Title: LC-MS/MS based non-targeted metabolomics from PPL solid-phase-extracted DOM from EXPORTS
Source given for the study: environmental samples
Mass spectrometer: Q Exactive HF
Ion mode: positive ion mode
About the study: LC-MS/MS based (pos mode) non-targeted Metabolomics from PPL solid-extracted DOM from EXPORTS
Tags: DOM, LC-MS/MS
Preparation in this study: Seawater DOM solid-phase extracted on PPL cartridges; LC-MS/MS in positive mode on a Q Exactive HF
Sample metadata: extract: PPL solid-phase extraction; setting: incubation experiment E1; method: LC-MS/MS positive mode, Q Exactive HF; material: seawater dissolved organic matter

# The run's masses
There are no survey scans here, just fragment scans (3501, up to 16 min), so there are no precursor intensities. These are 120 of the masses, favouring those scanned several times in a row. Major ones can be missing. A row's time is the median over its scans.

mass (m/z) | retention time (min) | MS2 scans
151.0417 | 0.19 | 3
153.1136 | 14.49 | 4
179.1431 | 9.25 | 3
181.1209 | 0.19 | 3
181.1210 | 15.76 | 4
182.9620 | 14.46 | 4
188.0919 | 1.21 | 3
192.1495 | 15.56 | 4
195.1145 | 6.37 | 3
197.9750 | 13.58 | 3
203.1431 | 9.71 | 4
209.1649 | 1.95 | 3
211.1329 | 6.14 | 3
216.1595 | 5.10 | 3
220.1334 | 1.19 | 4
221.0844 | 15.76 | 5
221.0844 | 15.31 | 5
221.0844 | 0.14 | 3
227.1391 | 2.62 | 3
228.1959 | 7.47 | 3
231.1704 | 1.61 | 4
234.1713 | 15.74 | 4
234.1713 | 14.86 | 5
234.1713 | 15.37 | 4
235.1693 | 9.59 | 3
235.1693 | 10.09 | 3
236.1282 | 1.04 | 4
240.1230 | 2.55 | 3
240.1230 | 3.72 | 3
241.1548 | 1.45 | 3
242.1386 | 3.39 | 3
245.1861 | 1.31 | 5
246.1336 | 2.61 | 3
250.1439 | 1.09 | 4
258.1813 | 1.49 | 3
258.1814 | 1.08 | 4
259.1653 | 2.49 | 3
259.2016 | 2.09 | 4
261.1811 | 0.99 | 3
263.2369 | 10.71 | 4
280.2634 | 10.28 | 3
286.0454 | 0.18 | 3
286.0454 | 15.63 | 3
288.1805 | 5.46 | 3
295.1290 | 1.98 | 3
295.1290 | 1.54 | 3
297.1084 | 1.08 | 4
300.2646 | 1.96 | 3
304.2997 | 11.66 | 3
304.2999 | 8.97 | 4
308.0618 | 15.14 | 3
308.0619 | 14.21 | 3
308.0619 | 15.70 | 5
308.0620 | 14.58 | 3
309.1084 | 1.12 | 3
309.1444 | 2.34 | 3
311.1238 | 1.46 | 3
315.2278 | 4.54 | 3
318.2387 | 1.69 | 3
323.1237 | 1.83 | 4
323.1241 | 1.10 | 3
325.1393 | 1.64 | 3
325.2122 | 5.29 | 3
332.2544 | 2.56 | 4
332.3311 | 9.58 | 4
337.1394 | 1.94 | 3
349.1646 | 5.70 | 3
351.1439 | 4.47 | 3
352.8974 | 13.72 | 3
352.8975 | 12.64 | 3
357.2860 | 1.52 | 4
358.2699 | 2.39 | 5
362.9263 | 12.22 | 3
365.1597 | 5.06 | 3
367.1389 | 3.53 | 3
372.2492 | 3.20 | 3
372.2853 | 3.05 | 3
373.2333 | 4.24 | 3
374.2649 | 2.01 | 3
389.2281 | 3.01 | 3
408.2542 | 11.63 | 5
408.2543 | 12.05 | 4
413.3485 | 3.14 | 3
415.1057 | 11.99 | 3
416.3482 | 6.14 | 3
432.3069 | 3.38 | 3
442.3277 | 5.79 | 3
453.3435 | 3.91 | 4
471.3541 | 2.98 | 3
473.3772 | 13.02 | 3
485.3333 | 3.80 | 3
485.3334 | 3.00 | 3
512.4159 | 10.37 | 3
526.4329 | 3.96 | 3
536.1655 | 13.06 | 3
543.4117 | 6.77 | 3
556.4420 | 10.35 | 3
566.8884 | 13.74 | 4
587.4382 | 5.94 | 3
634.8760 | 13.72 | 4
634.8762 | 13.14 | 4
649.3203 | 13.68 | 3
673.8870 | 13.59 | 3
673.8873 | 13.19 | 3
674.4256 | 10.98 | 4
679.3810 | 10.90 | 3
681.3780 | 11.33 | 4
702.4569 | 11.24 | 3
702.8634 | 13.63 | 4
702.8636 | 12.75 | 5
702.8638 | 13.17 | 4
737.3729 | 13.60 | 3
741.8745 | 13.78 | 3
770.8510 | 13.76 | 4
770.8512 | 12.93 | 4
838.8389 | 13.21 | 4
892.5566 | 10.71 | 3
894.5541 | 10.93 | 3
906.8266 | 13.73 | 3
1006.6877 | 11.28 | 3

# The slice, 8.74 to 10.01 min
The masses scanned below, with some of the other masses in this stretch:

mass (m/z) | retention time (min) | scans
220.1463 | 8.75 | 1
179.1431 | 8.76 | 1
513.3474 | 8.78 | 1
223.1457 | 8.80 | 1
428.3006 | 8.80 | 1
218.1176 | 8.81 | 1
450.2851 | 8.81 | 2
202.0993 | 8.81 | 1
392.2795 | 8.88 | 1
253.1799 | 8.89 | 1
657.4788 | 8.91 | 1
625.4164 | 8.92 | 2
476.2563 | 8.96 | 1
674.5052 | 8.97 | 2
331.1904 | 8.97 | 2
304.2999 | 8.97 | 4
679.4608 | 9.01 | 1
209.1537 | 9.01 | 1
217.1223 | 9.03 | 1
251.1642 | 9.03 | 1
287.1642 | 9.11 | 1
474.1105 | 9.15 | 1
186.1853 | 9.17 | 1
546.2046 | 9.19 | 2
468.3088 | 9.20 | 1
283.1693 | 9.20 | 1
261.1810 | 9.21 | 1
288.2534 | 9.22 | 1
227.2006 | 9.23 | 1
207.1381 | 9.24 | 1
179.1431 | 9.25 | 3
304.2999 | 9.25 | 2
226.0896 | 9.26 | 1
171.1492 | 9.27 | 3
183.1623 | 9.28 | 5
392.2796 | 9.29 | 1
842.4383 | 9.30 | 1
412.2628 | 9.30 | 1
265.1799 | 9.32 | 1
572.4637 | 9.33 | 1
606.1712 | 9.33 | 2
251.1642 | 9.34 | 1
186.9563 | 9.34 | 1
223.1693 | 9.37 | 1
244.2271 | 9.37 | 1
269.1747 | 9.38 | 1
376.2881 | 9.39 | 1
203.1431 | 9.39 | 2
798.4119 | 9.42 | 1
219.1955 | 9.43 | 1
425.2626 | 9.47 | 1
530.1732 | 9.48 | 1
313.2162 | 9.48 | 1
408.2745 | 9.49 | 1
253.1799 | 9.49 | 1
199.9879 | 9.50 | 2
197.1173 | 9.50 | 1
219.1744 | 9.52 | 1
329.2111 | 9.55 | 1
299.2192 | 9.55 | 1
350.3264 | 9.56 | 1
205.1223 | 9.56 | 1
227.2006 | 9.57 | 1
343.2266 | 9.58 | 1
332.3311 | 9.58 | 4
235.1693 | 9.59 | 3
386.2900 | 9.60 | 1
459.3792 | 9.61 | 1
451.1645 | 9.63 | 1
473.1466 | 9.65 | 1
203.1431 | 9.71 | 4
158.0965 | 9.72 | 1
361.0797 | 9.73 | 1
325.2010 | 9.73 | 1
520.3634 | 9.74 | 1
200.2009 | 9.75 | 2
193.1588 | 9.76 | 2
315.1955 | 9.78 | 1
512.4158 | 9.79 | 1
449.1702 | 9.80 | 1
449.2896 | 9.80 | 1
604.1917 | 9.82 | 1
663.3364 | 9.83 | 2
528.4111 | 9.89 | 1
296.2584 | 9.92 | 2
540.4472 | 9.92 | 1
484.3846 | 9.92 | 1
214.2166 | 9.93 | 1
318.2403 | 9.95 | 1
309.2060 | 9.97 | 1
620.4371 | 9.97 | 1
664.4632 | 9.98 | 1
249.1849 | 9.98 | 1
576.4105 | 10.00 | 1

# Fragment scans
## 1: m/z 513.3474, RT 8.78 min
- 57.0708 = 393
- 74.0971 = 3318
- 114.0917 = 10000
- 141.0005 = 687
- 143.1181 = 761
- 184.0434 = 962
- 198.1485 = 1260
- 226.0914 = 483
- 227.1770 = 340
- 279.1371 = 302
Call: Fragments with one fitting formula: 143.1181 C7H15N2O+, 114.0917 C6H12NO+, 74.0971 C4H12N+. No confident formula. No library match.

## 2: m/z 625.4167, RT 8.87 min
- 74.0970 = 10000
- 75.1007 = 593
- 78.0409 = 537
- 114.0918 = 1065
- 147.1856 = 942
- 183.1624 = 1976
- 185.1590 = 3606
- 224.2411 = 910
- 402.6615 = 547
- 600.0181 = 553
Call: Fragments with one fitting formula: 114.0918 C6H12NO+, 74.0970 C4H12N+. No confident formula. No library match.

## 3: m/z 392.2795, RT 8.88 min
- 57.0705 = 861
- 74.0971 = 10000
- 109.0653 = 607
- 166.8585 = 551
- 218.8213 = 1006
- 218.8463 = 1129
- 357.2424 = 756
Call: Ion C23H38NO4+, likely [M+H]+ of C23H37NO4; structure open. (p = 0.81).
Ranked candidates for C23H37NO4 [M+H]+:
- methyl 4-[11-(butylamino)-11-oxoundecoxy]benzoate, CCCCNC(=O)CCCCCCCCCCOc1ccc(C(=O)OC)cc1, p=20%
- CCN(CC)C(=O)C1CCC2C3CCC(=O)C(C)(CCC(=O)O)C3CCC12C, p=3%
- something else, p=77%
Assigned peaks:
- 57.0705 C4H9+
- 74.0971 C4H12N+
- 109.0653 C7H9O+
- 357.2424 C23H33O3+ (H2O + NH3 lost)

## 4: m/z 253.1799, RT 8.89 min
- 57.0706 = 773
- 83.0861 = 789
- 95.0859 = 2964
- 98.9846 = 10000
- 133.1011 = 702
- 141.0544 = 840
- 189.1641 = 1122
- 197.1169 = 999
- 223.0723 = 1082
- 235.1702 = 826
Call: Ion C15H25O3+, likely [M+H]+ of C15H24O3; structure open. Some main peaks are unassigned, so the spectrum may be mixed.

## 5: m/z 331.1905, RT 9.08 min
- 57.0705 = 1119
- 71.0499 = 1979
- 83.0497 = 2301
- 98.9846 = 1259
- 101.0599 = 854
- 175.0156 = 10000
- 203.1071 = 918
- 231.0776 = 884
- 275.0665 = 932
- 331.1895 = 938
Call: Best ion formula, uncertain: C20H27O4+. Some main peaks are unassigned, so the spectrum may be mixed.

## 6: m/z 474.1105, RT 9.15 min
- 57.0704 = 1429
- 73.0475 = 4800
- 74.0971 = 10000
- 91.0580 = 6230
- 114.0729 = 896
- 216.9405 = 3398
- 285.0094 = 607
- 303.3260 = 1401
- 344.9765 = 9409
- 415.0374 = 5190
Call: Mass differences fit C3H9N to 415.0374. Fragments with one fitting formula: 74.0971 C4H12N+, 57.0704 C4H9+. No confident formula. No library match.

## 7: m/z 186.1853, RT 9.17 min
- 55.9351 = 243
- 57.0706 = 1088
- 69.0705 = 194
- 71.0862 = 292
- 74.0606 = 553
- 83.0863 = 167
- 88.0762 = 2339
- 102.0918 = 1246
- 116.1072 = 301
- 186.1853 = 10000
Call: Likely undecanamide, CCCCCCCCCCC(N)=O or a close isomer (C11H23NO, [M+H]+). (p = 0.73). Likely class: Fatty Acyls.
Assigned peaks:
- 57.0706 C4H9+ (C7H15NO lost)
- 69.0705 C5H9+ (C6H15NO lost)
- 71.0862 C5H11+ (C6H13NO lost)
- 74.0606 C3H8NO+ (C8H16 lost)
- 83.0863 C6H11+ (C5H13NO lost)
- 88.0762 C4H10NO+ (C7H14 lost)
- 102.0918 C5H12NO+ (C6H12 lost)
- 116.1072 C6H14NO+ (C5H10 lost)
- 186.1853 C11H24NO+ (precursor)

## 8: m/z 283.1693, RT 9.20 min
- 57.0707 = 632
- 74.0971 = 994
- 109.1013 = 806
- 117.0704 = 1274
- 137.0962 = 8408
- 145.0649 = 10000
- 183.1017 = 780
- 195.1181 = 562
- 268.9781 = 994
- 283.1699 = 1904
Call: Ion C19H23O2+, likely [M+H]+ of C19H22O2; structure open. (p = 0.88).
Assigned peaks:
- 57.0707 C4H9+
- 109.1013 C8H13+ (C11H10O2 lost)
- 117.0704 C9H9+ (C10H14O2 lost)
- 137.0962 C9H13O+ (C10H10O lost)
- 145.0649 C10H9O+ (C9H14O lost)
- 195.1181 C15H15+ (C4H8O2 lost)
- 283.1699 C19H23O2+ (precursor)

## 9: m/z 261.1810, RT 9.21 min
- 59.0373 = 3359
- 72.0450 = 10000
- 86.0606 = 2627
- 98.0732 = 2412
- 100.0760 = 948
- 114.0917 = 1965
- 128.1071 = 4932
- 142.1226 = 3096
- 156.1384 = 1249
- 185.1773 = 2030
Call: Ion C12H25N2O4+, likely [M+H]+ of C12H24N2O4; structure open. (p = 0.90).
Assigned peaks:
- 72.0450 C3H6NO+ (C9H19NO3 lost)
- 86.0606 C4H8NO+ (C8H17NO3 lost)
- 100.0760 C5H10NO+ (C7H15NO3 lost)
- 114.0917 C6H12NO+ (C6H13NO3 lost)
- 128.1071 C7H14NO+ (C5H11NO3 lost)
- 142.1226 C8H16NO+ (C4H9NO3 lost)
- 156.1384 C9H18NO+ (C3H7NO3 lost)

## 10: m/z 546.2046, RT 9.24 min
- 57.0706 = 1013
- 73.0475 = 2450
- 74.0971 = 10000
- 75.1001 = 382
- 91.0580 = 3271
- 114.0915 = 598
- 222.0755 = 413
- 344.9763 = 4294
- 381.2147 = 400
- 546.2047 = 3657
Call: Fragments with one fitting formula: 114.0915 C6H12NO+, 74.0971 C4H12N+. No confident formula. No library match.

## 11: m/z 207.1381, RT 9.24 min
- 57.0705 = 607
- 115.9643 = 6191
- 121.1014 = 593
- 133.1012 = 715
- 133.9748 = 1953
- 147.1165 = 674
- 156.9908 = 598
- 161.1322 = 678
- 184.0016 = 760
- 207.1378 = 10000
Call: Composition C13H19O2+; not identified further.

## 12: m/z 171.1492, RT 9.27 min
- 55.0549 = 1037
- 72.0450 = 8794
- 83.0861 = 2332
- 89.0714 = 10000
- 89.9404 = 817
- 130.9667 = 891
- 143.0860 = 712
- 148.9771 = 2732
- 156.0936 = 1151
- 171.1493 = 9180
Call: Tentatively 3-Cyclohexyl-1,1-dimethylurea, CN(C)C(=O)NC1CCCCC1 (C9H18N2O, [M+H]+). (p = 0.55).
Ranked candidates for C9H18N2O [M+H]+:
- 3-Cyclohexyl-1,1-dimethylurea, CN(C)C(=O)NC1CCCCC1, p=55%
- something else, p=45%
Assigned peaks:
- 55.0549 C4H7+ (C5H12N2O lost)
- 72.0450 C3H6NO+ (C6H13N lost)
- 83.0861 C6H11+ (C3H8N2O lost)
- 89.0714 C3H9N2O+ (C6H10 lost)
- 171.1493 C9H19N2O+ (precursor)

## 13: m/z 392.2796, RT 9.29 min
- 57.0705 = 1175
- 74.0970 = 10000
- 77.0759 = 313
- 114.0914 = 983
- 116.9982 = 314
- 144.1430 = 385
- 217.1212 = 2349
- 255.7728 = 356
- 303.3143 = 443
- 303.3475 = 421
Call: Best ion formula, uncertain: C23H38NO4+. (p = 0.65).
Ranked candidates for C23H37NO4 [M+H]+:
- methyl 4-[11-(butylamino)-11-oxoundecoxy]benzoate, CCCCNC(=O)CCCCCCCCCCOc1ccc(C(=O)OC)cc1, p=39%
- CCN(CC)C(=O)C1CCC2C3CCC(=O)C(C)(CCC(=O)O)C3CCC12C, p=15%
- something else, p=46%
Assigned peaks:
- 57.0705 C4H9+
- 74.0970 C4H12N+
- 114.0914 C6H12NO+

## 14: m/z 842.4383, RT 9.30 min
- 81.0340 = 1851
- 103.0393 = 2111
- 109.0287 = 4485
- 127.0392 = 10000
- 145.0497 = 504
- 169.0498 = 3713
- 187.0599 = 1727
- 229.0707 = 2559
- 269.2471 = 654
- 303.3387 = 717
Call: Fragments with one fitting formula: 169.0498 C8H9O4+, 145.0497 C6H9O4+, 127.0392 C6H7O3+, 109.0287 C6H5O2+, 103.0393 C4H7O3+, 81.0340 C5H5O+. No confident formula. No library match.

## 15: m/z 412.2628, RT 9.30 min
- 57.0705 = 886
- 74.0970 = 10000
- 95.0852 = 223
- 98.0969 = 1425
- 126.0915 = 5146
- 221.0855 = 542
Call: Fragments with one fitting formula: 126.0915 C7H12NO+, 98.0969 C6H12N+, 74.0970 C4H12N+, 57.0705 C4H9+. Candidate ion formulas, none certain: C29H34NO+ 0.30. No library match.

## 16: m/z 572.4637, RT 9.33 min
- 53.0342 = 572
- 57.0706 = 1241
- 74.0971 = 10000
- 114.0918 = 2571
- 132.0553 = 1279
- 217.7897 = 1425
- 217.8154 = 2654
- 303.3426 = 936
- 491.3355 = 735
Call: Fragments with one fitting formula: 114.0918 C6H12NO+, 74.0971 C4H12N+. No confident formula. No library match.

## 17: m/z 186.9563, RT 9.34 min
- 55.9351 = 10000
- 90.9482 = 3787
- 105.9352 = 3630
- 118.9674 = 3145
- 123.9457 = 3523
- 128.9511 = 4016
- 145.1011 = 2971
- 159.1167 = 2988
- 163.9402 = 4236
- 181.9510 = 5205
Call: Likely inorganic or metal-containing ion. (p = 0.80)

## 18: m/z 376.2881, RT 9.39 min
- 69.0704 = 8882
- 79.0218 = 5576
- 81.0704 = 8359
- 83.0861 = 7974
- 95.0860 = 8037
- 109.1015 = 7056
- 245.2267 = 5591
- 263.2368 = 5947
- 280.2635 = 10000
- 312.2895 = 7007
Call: Candidate ion formulas, none certain: C20H42NO3S+ 0.62. Top candidate: [M+H]+ of C20H41NO3S. Assuming C20H42NO3S+: fragments: 312.2895 C19H38NO2+, 280.2635 C18H34NO+, 263.2368 C18H31O+, 245.2267 C18H29+, 109.1015 C8H13+, 95.0860 C7H11+, 83.0861 C6H11+, 81.0704 C6H9+, 79.0218 C2H7OS+, 69.0704 C5H9+. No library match.

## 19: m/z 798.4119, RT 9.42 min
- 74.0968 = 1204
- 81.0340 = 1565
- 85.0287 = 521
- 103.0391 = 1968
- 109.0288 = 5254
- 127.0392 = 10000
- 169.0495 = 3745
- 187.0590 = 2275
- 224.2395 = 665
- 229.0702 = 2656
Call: Ion C36H64NO18+, likely [M+NH4]+ of C36H60O18; structure open. (p = 0.82).
Ranked candidates for C36H60O18 [M+NH4]+:
- CC(=O)OCC1OC(OCCCCCCCCCCCCCCC(O)C(=O)O)C(O)C(O)C1OC1OC(CO)C(OC(C)=O)C(OC(C)=O)C1OC(C)=O, p=25%
- something else, p=75%
Assigned peaks:
- 81.0340 C5H5O+
- 85.0287 C4H5O2+
- 103.0391 C4H7O3+
- 109.0288 C6H5O2+
- 127.0392 C6H7O3+
- 169.0495 C8H9O4+

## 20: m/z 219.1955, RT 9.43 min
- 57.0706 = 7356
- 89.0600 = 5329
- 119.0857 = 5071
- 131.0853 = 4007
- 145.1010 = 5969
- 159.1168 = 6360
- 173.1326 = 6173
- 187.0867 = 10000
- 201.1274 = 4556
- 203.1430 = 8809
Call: Composition C12H27O3+; not identified further. A better scan would help confirm this.

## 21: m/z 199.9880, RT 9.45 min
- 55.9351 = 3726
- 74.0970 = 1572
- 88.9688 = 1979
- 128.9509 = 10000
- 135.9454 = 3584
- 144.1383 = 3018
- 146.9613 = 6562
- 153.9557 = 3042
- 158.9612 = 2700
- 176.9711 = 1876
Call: Likely inorganic or metal-containing ion. (p = 0.80)

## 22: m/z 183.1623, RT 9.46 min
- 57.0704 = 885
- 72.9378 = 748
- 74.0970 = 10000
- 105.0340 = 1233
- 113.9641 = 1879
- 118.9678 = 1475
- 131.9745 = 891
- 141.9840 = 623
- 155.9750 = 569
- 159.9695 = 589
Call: Fragments with one fitting formula: 74.0970 C4H12N+. No confident formula. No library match.

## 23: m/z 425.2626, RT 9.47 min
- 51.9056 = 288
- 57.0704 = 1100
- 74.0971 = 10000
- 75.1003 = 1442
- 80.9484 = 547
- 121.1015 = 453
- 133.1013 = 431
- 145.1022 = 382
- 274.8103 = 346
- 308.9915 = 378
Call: Fragments with one fitting formula: 74.0971 C4H12N+, 57.0704 C4H9+. No confident formula. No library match.

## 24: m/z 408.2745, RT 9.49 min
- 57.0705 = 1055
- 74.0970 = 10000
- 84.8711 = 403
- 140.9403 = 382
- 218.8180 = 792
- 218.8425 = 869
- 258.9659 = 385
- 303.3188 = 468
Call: Best ion formula, uncertain: C23H38NO5+. A better scan would help confirm this. (p = 0.81).
Assigned peaks:
- 57.0705 C4H9+
- 74.0970 C4H12N+

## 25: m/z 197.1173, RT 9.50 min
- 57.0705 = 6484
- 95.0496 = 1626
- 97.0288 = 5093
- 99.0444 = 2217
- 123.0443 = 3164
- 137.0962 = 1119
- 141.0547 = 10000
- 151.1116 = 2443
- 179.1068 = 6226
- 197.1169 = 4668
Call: Ion C11H17O3+, likely [M+H]+ of C11H16O3; structure open. (p = 0.80).
Assigned peaks:
- 57.0705 C4H9+ (C7H8O3 lost)
- 95.0496 C6H7O+ (C5H10O2 lost)
- 97.0288 C5H5O2+ (C6H12O lost)
- 99.0444 C5H7O2+ (C6H10O lost)
- 123.0443 C7H7O2+ (C4H10O lost)
- 137.0962 C9H13O+ (C2H4O2 lost)
- 141.0547 C7H9O3+ (C4H8 lost)
- 151.1116 C10H15O+ (CH2O2 lost)
- 179.1068 C11H15O2+ (H2O lost)
- 197.1169 C11H17O3+ (precursor)

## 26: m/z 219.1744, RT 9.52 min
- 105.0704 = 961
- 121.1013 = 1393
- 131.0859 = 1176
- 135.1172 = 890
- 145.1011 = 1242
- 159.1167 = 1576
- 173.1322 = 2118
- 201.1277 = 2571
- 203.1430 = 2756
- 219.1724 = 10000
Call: Mass differences fit C2H6O to 173.1322. Fragments with one fitting formula: 145.1011 C11H13+, 135.1172 C10H15+, 131.0859 C10H11+, 121.1013 C9H13+, 105.0704 C8H9+. No confident formula. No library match.

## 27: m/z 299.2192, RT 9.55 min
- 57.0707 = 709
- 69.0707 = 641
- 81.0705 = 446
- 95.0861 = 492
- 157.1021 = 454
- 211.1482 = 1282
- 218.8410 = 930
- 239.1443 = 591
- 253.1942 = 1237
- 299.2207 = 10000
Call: Composition C15H32NaO4+; not identified further. Another ion of the same compound would help confirm this.

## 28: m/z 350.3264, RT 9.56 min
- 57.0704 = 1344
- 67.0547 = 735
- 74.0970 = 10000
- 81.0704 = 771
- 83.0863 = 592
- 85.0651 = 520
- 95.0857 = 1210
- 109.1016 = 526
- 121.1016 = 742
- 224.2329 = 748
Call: Fragments with one fitting formula: 121.1016 C9H13+, 109.1016 C8H13+, 95.0857 C7H11+, 85.0651 C5H9O+, 81.0704 C6H9+, 74.0970 C4H12N+, 67.0547 C5H7+, 57.0704 C4H9+. No confident formula. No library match.

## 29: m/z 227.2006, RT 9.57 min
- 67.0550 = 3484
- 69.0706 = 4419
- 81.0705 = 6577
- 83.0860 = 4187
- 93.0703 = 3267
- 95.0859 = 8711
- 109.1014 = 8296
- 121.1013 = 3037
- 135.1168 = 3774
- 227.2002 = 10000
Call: Ion C14H27O2+, likely [M+H]+ of C14H26O2; structure open. (p = 0.88).
Ranked candidates for C14H26O2 [M+H]+:
- oxacyclopentadecan-8-one, O=C1CCCCCCCOCCCCCC1, p=6%
- 14-hydroxytetradec-9-en-2-one, CC(=O)CCCCCCC=CCCCCO, p=5%
- tetradeca-5,9-diene-1,14-diol, OCCCCC=CCCC=CCCCCO, p=4%
- something else, p=85%
Assigned peaks:
- 67.0550 C5H7+ (C9H20O2 lost)
- 69.0706 C5H9+ (C9H18O2 lost)
- 81.0705 C6H9+ (C8H18O2 lost)
- 83.0860 C6H11+ (C8H16O2 lost)
- 93.0703 C7H9+
- 95.0859 C7H11+ (C7H16O2 lost)
- 109.1014 C8H13+ (C6H14O2 lost)
- 121.1013 C9H13+
- 227.2002 C14H27O2+ (precursor)

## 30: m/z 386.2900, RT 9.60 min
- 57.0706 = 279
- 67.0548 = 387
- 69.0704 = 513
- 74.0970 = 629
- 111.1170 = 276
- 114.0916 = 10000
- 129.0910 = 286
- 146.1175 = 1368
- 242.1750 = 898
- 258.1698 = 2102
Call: Ion C21H40NO5+, likely [M+H]+ of C21H39NO5; structure open. (p = 0.87). Likely class: Fatty Acyls.
Assigned peaks:
- 69.0704 C5H9+
- 74.0970 C4H12N+
- 114.0916 C6H12NO+
- 146.1175 C7H16NO2+
- 242.1750 C13H24NO3+ (C8H16O2 lost)
- 258.1698 C13H24NO4+ (C8H16O lost)

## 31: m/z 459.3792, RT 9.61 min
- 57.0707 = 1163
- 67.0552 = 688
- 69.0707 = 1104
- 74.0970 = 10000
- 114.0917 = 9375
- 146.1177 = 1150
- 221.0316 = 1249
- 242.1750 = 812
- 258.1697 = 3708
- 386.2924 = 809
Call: Best ion formula, uncertain: C25H51N2O5+. Another ion of the same compound would help confirm this. (p = 0.67).
Assigned peaks:
- 57.0707 C4H9+
- 67.0552 C5H7+
- 69.0707 C5H9+
- 74.0970 C4H12N+
- 114.0917 C6H12NO+
- 146.1177 C7H16NO2+
- 242.1750 C13H24NO3+
- 258.1697 C13H24NO4+

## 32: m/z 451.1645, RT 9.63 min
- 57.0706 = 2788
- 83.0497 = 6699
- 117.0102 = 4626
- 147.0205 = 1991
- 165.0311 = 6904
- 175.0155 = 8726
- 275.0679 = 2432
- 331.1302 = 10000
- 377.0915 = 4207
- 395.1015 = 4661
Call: Best ion formula, uncertain: C19H33O8P2+. (p = 0.61).
Assigned peaks:
- 57.0706 C4H9+
- 83.0497 C5H7O+
- 147.0205 C5H8O3P+
- 165.0311 C5H10O4P+
- 175.0155 C6H8O4P+
- 377.0915 C15H23O7P2+ (C4H10O lost)

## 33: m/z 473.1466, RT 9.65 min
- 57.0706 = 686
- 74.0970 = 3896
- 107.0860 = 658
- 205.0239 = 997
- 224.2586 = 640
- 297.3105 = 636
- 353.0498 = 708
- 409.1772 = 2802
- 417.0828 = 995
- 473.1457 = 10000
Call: Fragments with one fitting formula: 107.0860 C8H11+, 74.0970 C4H12N+. No confident formula. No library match.

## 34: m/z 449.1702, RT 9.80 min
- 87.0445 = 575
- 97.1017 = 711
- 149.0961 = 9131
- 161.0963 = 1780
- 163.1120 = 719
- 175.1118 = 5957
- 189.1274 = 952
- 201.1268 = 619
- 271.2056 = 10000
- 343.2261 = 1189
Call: Fragments with one fitting formula: 163.1120 C11H15O+, 149.0961 C10H13O+, 97.1017 C7H13+, 87.0445 C4H7O2+. No confident formula. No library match.

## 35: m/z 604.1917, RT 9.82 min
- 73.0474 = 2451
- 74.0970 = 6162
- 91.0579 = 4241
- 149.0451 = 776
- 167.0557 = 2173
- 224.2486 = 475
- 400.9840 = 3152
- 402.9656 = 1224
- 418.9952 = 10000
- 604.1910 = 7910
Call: Fragments with one fitting formula: 149.0451 C5H9O5+, 74.0970 C4H12N+. No confident formula. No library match.

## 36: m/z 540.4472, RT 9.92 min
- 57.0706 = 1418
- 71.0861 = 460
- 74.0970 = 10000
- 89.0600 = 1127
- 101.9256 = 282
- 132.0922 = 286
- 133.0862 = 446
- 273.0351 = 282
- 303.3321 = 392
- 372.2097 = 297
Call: Best ion formula, uncertain: C28H62NO8+. The call may need more than this one scan. (p = 0.73).
Assigned peaks:
- 57.0706 C4H9+
- 71.0861 C5H11+

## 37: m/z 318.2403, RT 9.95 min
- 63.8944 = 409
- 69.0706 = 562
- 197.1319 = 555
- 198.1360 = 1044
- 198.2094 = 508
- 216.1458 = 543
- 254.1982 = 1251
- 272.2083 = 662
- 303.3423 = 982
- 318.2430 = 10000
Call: Composition C18H33NNaO2+; not identified further. Another ion of the same compound would help confirm this.

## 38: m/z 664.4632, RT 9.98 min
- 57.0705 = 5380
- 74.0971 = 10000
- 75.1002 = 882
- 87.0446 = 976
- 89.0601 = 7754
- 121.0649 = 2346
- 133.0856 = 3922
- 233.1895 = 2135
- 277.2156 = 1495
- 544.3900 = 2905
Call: Composition C34H66NO11+; not identified further. A better scan would help confirm this. (p = 0.96).
Assigned peaks:
- 57.0705 C4H9+
- 87.0446 C4H7O2+
- 89.0601 C4H9O2+
- 121.0649 C8H9O+
- 133.0856 C6H13O3+

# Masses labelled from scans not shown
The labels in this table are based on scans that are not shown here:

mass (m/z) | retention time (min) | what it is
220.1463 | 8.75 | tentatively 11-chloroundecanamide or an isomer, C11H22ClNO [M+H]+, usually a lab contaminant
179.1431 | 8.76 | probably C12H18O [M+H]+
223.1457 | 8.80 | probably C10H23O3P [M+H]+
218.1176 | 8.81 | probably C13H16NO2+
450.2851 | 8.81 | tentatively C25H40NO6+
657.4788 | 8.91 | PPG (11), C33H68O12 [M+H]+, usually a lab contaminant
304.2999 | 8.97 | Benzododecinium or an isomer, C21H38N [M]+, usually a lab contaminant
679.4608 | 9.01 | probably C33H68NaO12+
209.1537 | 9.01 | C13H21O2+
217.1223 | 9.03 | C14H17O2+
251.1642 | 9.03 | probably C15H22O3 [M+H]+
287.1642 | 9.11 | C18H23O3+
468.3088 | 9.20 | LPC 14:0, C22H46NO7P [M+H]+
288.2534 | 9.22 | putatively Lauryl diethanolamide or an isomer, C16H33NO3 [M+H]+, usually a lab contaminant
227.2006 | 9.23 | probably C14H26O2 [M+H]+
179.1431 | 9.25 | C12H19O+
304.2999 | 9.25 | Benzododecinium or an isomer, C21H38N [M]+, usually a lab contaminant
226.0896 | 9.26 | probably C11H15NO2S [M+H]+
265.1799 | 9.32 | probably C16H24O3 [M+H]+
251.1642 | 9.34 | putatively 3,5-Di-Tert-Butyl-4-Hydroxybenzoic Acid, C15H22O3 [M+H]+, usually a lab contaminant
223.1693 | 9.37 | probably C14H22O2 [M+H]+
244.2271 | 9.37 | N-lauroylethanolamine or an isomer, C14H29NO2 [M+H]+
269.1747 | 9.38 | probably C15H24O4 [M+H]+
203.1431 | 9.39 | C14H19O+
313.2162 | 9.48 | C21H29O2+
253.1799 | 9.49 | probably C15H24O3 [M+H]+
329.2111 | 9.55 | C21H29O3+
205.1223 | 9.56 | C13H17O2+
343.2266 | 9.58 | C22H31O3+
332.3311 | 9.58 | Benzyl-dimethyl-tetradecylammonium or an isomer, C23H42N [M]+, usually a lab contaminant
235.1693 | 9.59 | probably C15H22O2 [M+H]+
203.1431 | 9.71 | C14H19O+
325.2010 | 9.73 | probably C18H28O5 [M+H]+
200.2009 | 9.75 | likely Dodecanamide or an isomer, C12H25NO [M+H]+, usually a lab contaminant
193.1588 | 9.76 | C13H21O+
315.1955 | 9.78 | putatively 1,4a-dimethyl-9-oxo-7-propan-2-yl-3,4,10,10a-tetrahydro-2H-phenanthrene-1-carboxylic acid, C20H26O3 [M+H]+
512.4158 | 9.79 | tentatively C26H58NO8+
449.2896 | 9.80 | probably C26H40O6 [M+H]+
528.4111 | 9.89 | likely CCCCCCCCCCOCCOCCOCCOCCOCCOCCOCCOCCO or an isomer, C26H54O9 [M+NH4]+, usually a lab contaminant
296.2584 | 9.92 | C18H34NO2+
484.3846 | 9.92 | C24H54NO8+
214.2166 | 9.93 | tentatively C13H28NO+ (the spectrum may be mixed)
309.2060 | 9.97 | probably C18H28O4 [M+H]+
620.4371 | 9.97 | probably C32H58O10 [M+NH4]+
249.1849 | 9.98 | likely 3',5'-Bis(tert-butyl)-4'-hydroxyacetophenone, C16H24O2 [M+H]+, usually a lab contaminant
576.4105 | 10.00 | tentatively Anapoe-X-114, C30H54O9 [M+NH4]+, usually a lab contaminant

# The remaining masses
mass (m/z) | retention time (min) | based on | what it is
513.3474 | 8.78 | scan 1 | unknown
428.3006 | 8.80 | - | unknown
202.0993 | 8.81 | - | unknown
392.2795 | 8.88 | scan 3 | probably C23H37NO4 [M+H]+
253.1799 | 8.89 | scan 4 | probably C15H24O3 [M+H]+ (the spectrum may be mixed)
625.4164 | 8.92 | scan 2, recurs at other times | unknown (perhaps background, or a peak's tail)
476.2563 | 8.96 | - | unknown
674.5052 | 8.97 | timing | probably [M+NH4]+ of the molecule that gives 657.4788 (PPG (11)), usually a lab contaminant
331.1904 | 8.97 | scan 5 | tentatively C20H27O4+ (the spectrum may be mixed)
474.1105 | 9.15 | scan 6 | unknown
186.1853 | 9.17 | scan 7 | likely undecanamide or an isomer, C11H23NO [M+H]+
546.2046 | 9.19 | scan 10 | unknown
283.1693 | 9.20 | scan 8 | probably C19H22O2 [M+H]+
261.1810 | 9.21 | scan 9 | probably C12H24N2O4 [M+H]+
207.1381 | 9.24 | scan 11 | probably C13H19O2+
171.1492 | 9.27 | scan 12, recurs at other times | tentatively 3-Cyclohexyl-1,1-dimethylurea, C9H18N2O [M+H]+ (perhaps background, or a peak's tail)
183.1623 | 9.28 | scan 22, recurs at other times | unknown (perhaps background, or a peak's tail)
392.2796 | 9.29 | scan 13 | tentatively C23H38NO4+
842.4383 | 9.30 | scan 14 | unknown
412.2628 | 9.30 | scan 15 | unknown
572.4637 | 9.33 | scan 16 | unknown
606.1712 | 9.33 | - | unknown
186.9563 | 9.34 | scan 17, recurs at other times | probably an inorganic or metal-containing ion (perhaps background, or a peak's tail)
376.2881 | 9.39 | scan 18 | unknown
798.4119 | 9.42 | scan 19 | probably C36H60O18 [M+NH4]+
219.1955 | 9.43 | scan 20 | probably C12H27O3+
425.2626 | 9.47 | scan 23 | unknown
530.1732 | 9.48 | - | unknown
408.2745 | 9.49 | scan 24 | tentatively C23H38NO5+
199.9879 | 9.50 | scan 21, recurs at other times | probably an inorganic or metal-containing ion (perhaps background, or a peak's tail)
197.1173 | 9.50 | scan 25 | probably C11H16O3 [M+H]+
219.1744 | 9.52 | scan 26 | unknown
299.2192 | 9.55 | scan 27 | probably C15H32NaO4+
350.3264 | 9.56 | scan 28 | unknown
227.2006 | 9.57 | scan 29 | probably C14H26O2 [M+H]+
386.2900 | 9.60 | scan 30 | probably C21H39NO5 [M+H]+
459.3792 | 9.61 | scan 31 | tentatively C25H51N2O5+
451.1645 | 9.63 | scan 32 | tentatively C19H33O8P2+
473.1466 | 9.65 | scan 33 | unknown
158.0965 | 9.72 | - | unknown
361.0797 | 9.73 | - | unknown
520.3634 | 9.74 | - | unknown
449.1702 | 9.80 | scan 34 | unknown
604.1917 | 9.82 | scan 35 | unknown
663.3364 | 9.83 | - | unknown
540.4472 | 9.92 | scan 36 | tentatively C28H62NO8+
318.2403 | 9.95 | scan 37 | probably C18H33NNaO2+
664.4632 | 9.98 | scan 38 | probably C34H66NO11+

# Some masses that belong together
- At 8.91 min, 2 masses probably come from one molecule, PPG (11) (C33H68O12), usually a lab contaminant: 657.4788 [M+H]+ and 674.5052 [M+NH4]+.